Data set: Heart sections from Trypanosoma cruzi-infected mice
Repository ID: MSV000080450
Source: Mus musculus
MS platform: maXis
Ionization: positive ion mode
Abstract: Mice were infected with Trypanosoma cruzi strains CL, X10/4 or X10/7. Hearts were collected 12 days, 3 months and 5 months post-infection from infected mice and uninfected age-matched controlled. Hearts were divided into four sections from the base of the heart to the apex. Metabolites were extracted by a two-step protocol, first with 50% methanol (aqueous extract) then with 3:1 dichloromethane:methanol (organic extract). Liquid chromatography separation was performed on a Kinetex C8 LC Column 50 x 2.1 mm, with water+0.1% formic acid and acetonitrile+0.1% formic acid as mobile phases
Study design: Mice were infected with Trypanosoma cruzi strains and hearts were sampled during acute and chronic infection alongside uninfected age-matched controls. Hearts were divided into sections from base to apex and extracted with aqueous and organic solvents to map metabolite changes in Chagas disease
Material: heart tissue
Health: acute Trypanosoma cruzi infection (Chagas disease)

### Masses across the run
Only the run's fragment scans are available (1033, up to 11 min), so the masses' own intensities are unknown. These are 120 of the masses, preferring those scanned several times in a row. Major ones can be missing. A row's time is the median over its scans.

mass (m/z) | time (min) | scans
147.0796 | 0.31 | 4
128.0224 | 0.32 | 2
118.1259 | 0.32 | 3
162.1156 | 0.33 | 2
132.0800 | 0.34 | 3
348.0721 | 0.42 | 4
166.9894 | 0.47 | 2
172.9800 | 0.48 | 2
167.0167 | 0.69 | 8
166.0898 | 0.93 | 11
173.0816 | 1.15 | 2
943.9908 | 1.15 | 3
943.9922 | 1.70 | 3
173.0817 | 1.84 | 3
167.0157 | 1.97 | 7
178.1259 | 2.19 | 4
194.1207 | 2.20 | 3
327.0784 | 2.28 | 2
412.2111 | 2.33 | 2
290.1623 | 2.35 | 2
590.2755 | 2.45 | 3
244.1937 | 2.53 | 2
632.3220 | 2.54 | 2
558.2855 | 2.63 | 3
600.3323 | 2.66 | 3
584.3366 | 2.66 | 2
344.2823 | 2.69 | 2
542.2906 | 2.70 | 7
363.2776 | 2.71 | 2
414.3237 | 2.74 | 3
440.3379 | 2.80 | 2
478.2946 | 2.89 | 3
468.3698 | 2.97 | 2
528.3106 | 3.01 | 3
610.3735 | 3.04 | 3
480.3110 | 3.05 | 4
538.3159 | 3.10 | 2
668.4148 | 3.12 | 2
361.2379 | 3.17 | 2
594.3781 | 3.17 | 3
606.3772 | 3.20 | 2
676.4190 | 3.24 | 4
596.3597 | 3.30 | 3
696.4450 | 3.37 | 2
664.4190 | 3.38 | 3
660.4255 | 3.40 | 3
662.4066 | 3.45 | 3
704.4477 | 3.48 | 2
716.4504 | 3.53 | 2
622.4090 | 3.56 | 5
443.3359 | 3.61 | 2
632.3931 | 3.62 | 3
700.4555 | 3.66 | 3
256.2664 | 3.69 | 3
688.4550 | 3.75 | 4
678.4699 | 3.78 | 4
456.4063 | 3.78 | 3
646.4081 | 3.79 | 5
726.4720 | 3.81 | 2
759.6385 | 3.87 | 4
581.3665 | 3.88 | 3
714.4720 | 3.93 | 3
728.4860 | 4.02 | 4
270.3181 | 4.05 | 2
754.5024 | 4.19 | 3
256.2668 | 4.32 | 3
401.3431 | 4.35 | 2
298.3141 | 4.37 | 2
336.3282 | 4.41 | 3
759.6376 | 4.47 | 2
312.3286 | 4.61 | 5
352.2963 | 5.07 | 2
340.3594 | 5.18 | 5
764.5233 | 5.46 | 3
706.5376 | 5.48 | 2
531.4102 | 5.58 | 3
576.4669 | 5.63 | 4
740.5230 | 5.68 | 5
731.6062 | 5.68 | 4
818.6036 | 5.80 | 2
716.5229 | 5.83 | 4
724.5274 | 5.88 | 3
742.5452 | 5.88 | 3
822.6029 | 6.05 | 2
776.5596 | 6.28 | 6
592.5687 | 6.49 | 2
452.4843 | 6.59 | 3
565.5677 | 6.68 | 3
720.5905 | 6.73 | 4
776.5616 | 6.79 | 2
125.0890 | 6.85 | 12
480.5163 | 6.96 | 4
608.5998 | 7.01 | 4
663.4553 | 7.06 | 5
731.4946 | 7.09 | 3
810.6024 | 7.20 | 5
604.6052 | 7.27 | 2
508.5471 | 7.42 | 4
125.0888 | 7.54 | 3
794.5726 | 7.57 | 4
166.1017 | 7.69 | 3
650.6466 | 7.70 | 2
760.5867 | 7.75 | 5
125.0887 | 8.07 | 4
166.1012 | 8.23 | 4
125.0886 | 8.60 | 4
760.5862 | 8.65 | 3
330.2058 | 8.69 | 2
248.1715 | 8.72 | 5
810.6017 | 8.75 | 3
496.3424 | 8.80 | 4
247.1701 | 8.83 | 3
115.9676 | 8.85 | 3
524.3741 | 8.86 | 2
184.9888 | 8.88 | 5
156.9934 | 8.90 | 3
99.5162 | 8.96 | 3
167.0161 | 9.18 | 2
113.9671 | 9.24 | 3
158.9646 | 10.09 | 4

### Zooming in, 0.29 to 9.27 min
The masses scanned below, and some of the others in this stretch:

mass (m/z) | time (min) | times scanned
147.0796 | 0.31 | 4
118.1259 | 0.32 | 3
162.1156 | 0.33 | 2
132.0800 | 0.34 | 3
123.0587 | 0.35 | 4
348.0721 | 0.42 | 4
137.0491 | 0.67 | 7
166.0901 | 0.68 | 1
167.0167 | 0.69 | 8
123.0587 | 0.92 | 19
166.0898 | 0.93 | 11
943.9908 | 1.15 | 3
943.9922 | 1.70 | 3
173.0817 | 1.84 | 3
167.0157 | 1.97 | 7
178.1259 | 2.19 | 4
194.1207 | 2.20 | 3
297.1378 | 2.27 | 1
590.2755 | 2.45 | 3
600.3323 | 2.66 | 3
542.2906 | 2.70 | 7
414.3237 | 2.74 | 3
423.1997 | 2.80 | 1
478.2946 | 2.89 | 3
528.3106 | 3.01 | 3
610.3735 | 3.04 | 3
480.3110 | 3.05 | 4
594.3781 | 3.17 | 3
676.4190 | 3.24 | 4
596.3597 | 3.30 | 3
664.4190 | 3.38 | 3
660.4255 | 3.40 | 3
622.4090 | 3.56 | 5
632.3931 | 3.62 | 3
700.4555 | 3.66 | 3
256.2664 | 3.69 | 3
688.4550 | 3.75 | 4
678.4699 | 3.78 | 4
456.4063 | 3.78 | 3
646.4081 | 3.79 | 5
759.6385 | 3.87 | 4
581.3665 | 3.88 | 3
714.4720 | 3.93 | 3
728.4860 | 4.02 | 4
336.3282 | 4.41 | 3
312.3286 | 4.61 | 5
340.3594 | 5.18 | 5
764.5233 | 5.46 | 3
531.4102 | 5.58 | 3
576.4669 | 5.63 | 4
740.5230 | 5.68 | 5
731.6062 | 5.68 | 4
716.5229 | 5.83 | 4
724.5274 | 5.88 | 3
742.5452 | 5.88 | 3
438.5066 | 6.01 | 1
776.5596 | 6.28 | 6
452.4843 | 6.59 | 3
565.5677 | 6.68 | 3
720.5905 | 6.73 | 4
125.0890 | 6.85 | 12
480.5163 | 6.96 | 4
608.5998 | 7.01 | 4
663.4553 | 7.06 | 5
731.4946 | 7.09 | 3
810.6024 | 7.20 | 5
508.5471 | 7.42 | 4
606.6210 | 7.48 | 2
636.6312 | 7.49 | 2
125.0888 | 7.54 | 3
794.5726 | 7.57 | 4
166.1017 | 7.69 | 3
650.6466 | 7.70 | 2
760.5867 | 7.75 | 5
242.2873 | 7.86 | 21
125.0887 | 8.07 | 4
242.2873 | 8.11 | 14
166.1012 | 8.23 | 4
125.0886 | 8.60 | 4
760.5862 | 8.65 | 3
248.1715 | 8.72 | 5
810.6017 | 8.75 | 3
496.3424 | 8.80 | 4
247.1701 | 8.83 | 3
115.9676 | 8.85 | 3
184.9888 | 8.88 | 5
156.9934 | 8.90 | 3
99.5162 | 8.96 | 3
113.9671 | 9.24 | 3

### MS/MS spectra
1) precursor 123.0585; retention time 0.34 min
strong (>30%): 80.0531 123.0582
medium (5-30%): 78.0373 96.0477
Mass differences fit HCN to 96.0477, HNCO to 80.0531.

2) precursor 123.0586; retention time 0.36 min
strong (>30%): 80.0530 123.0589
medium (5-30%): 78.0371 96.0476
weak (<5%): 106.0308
Mass differences fit HCN to 96.0476, HNCO to 80.0530, CH3NO to 78.0371.

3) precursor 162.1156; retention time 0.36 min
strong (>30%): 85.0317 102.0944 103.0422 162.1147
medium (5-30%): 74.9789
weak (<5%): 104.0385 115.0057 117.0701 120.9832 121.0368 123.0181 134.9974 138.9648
Mass differences fit C3H9N to 103.0422, C2H4O2 to 102.0944.

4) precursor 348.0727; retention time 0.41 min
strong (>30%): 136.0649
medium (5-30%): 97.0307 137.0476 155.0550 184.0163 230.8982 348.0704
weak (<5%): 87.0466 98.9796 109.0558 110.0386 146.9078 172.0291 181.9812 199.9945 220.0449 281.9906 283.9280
Composition C10H15N5O7P+; not identified further.

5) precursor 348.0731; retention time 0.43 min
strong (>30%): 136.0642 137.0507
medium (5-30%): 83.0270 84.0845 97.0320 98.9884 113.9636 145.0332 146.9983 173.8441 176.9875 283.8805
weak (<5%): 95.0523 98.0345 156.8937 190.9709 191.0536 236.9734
[M+H]+ of C10H14N5O7P; best candidate, uncertain: adenosine 5'-monophosphate, Nc1ncnc2c1ncn2C1OC(COP(=O)(O)O)C(O)C1O. A better scan would help confirm this. Confidence 0.68.
Chance of each structure for C10H14N5O7P [M+H]+:
68% adenosine 5'-monophosphate, Nc1ncnc2c1ncn2C1OC(COP(=O)(O)O)C(O)C1O
4% 2'-Adenylic acid, Nc1ncnc2c1ncn2C1OC(CO)C(O)C1OP(=O)(O)O
3% 7-(5-O-phosphono-ribofuranosyl)-7H-purin-2-amine, N=c1nc2ncn(C3OC(COP(=O)(O)O)C(O)C3O)c2c[nH]1
25% other

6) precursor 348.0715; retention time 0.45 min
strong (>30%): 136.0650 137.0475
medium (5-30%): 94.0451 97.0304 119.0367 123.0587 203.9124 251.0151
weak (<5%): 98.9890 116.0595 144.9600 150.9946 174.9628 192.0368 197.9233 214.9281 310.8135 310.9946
[M+H]+ of C10H14N5O7P; best candidate, uncertain: adenosine 5'-monophosphate, Nc1ncnc2c1ncn2C1OC(COP(=O)(O)O)C(O)C1O.

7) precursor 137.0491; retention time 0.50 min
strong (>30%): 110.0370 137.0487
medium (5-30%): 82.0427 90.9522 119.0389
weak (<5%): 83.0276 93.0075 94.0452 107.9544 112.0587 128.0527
Mass differences fit H2O to 119.0389, HCN to 110.0370.

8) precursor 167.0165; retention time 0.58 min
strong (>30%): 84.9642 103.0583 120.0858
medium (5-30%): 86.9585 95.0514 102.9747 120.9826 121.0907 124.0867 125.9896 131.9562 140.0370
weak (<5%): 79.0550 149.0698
Reads as inorganic or metal-containing ion. A better scan would help confirm this. Confidence 0.56.

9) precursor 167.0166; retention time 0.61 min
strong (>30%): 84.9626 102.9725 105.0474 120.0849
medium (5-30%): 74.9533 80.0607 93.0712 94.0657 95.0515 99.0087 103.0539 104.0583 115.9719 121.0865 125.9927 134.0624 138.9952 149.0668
Reads as inorganic or metal-containing ion. A better scan would help confirm this. Confidence 0.67.

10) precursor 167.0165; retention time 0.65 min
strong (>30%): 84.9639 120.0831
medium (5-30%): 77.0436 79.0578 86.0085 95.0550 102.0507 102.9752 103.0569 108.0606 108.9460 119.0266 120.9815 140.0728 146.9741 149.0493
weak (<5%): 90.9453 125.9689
Reads as inorganic or metal-containing ion. A better scan would help confirm this. Confidence 0.68.

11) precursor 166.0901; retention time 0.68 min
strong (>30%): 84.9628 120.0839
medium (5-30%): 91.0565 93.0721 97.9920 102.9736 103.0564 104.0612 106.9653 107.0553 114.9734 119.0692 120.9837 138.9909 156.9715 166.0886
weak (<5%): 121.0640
Mass differences fit CH2O2 to 120.0839.

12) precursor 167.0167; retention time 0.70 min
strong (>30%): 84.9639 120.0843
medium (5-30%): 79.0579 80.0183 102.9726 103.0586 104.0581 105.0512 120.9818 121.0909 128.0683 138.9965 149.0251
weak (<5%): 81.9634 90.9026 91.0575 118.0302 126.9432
Reads as inorganic or metal-containing ion. A better scan would help confirm this. Confidence 0.71.

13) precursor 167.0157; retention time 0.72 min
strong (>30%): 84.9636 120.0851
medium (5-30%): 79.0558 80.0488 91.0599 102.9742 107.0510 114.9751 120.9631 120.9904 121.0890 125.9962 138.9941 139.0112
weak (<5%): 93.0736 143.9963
Reads as inorganic or metal-containing ion. A better scan would help confirm this. Confidence 0.61.

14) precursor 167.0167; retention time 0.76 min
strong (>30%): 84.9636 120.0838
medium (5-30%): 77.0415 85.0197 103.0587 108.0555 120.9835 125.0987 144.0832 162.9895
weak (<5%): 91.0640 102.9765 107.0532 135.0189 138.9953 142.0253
Reads as inorganic or metal-containing ion. A better scan would help confirm this. Confidence 0.70.

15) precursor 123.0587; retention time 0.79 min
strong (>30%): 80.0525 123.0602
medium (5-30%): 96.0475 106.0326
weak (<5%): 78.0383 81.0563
Mass differences fit NH3 to 106.0326, HCN to 96.0475, HNCO to 80.0525.

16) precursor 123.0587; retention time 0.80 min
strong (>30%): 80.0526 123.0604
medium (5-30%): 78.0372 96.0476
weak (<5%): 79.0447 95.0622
Mass differences fit HCN to 96.0476, HNCO to 80.0526.

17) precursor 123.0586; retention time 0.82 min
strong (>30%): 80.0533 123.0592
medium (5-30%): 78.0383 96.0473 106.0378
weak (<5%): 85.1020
Mass differences fit HCN to 96.0473, HNCO to 80.0533.

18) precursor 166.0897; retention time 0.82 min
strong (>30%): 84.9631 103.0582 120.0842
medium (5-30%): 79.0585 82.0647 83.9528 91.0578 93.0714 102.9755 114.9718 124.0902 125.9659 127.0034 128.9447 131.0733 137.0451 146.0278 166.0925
Mass differences fit CH2O2 to 120.0842.

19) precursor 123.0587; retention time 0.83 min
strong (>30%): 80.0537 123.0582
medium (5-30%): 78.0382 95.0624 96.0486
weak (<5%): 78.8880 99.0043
Mass differences fit HCN to 96.0486, HNCO to 80.0537, CH3NO to 78.0382.

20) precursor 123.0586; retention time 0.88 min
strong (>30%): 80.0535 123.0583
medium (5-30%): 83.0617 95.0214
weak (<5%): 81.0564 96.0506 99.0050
Mass differences fit HNCO to 80.0535.

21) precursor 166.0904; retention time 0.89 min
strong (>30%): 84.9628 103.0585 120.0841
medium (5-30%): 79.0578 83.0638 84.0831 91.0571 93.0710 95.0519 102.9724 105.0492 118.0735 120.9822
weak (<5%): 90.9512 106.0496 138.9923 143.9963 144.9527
Mass differences fit CH2O2 to 120.0841.

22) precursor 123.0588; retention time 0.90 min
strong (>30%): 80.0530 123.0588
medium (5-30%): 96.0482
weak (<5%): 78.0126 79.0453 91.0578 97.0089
Mass differences fit HCN to 96.0482, HNCO to 80.0530.

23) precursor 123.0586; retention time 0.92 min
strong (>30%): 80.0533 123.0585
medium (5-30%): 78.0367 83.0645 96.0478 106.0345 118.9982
Mass differences fit HCN to 96.0478, HNCO to 80.0533, CH3NO to 78.0367.

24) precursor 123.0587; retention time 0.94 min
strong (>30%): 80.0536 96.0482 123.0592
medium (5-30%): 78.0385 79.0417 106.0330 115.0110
Mass differences fit HCN to 96.0482, HNCO to 80.0536.

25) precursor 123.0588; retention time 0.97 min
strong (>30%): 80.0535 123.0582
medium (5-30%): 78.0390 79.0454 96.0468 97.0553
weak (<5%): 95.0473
Mass differences fit HCN to 96.0468, HNCO to 80.0535.

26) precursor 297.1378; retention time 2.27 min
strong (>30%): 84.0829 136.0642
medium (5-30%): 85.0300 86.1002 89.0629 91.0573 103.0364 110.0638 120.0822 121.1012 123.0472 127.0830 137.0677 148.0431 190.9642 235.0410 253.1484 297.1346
Mass differences fit CO2 to 253.1484.

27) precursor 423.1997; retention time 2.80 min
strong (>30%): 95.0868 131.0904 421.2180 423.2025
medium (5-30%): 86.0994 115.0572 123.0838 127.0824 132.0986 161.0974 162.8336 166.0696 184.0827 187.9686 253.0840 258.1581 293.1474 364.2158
Composition C20H32NaO8+; not identified further. Another ion of the same compound would help confirm this. Some main peaks are unassigned, so the spectrum may be mixed.

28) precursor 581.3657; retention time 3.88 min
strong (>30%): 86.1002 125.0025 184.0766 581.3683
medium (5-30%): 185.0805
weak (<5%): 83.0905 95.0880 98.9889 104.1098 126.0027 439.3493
A weak lead: PC 20:1;O, C28H54NO9P, [M+H]+. What was isolated is the M+1 isotope of that ion. Confidence 0.67.

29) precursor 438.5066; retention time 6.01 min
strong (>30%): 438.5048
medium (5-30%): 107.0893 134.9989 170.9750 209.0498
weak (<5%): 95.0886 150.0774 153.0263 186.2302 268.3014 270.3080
Best ion formula, uncertain: C30H64N+. A better scan would help confirm this.

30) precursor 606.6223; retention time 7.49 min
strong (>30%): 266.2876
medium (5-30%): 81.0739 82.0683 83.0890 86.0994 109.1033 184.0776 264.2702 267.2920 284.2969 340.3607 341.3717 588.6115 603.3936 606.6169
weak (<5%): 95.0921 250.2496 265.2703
Best ion formula, uncertain: C40H80NO2+. A better scan would help confirm this. Some main peaks are unassigned, so the spectrum may be mixed.

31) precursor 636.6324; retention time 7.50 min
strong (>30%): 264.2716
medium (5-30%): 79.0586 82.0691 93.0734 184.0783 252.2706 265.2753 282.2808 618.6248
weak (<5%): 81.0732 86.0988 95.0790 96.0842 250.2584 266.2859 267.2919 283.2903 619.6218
Best ion formula, uncertain: C41H82NO3+. A better scan would help confirm this. Some main peaks are unassigned, so the spectrum may be mixed.

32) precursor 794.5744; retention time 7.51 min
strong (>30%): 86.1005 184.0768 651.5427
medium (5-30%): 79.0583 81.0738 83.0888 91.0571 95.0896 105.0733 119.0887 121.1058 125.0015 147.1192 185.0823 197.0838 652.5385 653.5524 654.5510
Composition C45H81NO8P+; not identified further.

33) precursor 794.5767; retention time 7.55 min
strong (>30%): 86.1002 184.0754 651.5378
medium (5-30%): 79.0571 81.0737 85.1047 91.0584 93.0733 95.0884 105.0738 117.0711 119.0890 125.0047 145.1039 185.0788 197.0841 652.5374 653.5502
Composition C45H81NO8P+; not identified further. A better scan would help confirm this.

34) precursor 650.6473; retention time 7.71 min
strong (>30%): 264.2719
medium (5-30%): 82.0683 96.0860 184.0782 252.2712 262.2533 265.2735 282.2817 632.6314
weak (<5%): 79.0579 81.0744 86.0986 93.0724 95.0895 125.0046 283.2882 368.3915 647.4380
Composition C42H84NO3+; not identified further. A better scan would help confirm this. Some main peaks are unassigned, so the spectrum may be mixed.

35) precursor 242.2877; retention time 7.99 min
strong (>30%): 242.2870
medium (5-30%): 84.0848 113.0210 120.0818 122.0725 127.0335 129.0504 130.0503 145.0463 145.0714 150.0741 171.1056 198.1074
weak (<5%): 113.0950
Not annotated.

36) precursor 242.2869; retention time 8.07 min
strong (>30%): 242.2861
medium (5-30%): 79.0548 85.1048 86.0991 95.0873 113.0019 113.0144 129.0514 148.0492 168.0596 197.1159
Composition C16H36N+; not identified further. A better scan would help confirm this.

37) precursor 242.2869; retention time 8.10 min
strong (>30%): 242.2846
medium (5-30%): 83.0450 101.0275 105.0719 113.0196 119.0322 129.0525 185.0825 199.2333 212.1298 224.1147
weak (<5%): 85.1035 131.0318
Composition C16H36N+; not identified further. A better scan would help confirm this.

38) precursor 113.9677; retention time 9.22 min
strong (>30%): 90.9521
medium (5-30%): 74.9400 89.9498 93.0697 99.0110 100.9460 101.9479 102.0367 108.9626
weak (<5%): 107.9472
Reads as inorganic or metal-containing ion. A better scan would help confirm this. Confidence 0.68.

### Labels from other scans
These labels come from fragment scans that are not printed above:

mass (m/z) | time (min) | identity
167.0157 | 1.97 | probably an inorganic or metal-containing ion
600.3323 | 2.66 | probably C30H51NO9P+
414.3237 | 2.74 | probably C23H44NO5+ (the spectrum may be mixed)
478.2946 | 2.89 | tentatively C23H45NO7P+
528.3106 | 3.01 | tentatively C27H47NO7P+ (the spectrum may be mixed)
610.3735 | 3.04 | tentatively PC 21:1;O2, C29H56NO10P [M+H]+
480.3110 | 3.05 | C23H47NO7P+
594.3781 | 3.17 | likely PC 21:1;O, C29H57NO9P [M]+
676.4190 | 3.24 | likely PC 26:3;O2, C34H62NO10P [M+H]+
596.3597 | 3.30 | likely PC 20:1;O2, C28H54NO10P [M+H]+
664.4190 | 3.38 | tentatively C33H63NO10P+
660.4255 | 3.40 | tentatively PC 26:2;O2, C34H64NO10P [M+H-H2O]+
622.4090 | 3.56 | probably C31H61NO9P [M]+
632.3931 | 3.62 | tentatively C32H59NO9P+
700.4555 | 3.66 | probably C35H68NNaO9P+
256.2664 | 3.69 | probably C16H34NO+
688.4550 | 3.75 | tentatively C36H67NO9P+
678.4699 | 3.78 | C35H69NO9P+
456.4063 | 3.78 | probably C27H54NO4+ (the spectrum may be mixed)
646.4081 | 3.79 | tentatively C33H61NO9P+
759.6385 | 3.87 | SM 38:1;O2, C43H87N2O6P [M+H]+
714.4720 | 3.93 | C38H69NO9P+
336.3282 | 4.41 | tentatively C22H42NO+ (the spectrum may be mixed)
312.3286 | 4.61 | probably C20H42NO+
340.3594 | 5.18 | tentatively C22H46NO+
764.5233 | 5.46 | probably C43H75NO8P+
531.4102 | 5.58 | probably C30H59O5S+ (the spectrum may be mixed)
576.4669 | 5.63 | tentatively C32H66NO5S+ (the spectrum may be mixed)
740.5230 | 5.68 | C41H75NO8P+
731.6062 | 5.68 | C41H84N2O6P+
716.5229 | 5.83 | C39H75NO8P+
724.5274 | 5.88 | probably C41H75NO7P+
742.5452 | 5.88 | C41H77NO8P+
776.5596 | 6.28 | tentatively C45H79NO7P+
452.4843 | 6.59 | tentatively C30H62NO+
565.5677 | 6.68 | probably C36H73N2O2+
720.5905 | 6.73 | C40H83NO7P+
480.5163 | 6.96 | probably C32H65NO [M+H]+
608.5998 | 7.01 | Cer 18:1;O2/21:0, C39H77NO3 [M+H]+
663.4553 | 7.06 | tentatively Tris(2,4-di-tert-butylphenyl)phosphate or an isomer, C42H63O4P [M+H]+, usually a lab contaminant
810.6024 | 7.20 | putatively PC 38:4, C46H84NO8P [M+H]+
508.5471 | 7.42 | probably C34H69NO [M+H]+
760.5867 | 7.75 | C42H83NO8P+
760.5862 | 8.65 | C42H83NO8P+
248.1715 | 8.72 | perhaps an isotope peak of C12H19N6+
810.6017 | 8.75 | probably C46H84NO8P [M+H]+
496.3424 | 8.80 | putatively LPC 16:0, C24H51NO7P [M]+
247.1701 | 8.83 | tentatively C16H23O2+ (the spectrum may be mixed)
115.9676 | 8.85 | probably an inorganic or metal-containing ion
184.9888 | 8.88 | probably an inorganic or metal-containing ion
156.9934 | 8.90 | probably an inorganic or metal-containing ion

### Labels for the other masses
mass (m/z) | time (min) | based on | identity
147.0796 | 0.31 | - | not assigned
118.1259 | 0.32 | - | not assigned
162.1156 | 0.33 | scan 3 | not assigned
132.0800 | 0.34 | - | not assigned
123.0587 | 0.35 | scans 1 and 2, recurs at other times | not assigned (perhaps background, or a peak's tail)
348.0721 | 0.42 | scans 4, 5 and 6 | tentatively adenosine 5'-monophosphate, C10H14N5O7P [M+H]+
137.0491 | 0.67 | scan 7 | not assigned
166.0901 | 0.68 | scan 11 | not assigned
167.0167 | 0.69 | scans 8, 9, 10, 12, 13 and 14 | probably an inorganic or metal-containing ion
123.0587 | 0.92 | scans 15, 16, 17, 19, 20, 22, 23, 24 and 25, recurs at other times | not assigned (perhaps background, or a peak's tail)
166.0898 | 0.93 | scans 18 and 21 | not assigned
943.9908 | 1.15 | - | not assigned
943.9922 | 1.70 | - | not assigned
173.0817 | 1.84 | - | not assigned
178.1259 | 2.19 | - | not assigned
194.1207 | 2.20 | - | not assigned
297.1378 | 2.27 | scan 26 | not assigned
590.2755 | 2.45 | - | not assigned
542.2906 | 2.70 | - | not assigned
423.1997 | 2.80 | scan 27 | probably C20H32NaO8+ (the spectrum may be mixed)
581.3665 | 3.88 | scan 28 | perhaps an isotope peak of C28H55NO9P+
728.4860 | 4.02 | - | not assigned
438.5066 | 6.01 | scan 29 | tentatively C30H64N+
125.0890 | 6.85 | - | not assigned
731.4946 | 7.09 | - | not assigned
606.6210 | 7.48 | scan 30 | tentatively C40H80NO2+ (the spectrum may be mixed)
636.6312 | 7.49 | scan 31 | tentatively C41H82NO3+ (the spectrum may be mixed)
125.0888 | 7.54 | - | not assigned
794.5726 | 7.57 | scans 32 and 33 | probably C45H81NO8P+
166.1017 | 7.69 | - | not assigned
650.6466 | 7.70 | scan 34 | probably C42H84NO3+ (the spectrum may be mixed)
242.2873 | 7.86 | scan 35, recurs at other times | not assigned (perhaps background, or a peak's tail)
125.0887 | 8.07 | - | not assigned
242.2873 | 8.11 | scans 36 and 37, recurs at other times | probably C16H36N+ (perhaps background, or a peak's tail)
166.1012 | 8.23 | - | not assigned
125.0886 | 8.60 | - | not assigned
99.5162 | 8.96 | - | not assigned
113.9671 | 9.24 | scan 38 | probably an inorganic or metal-containing ion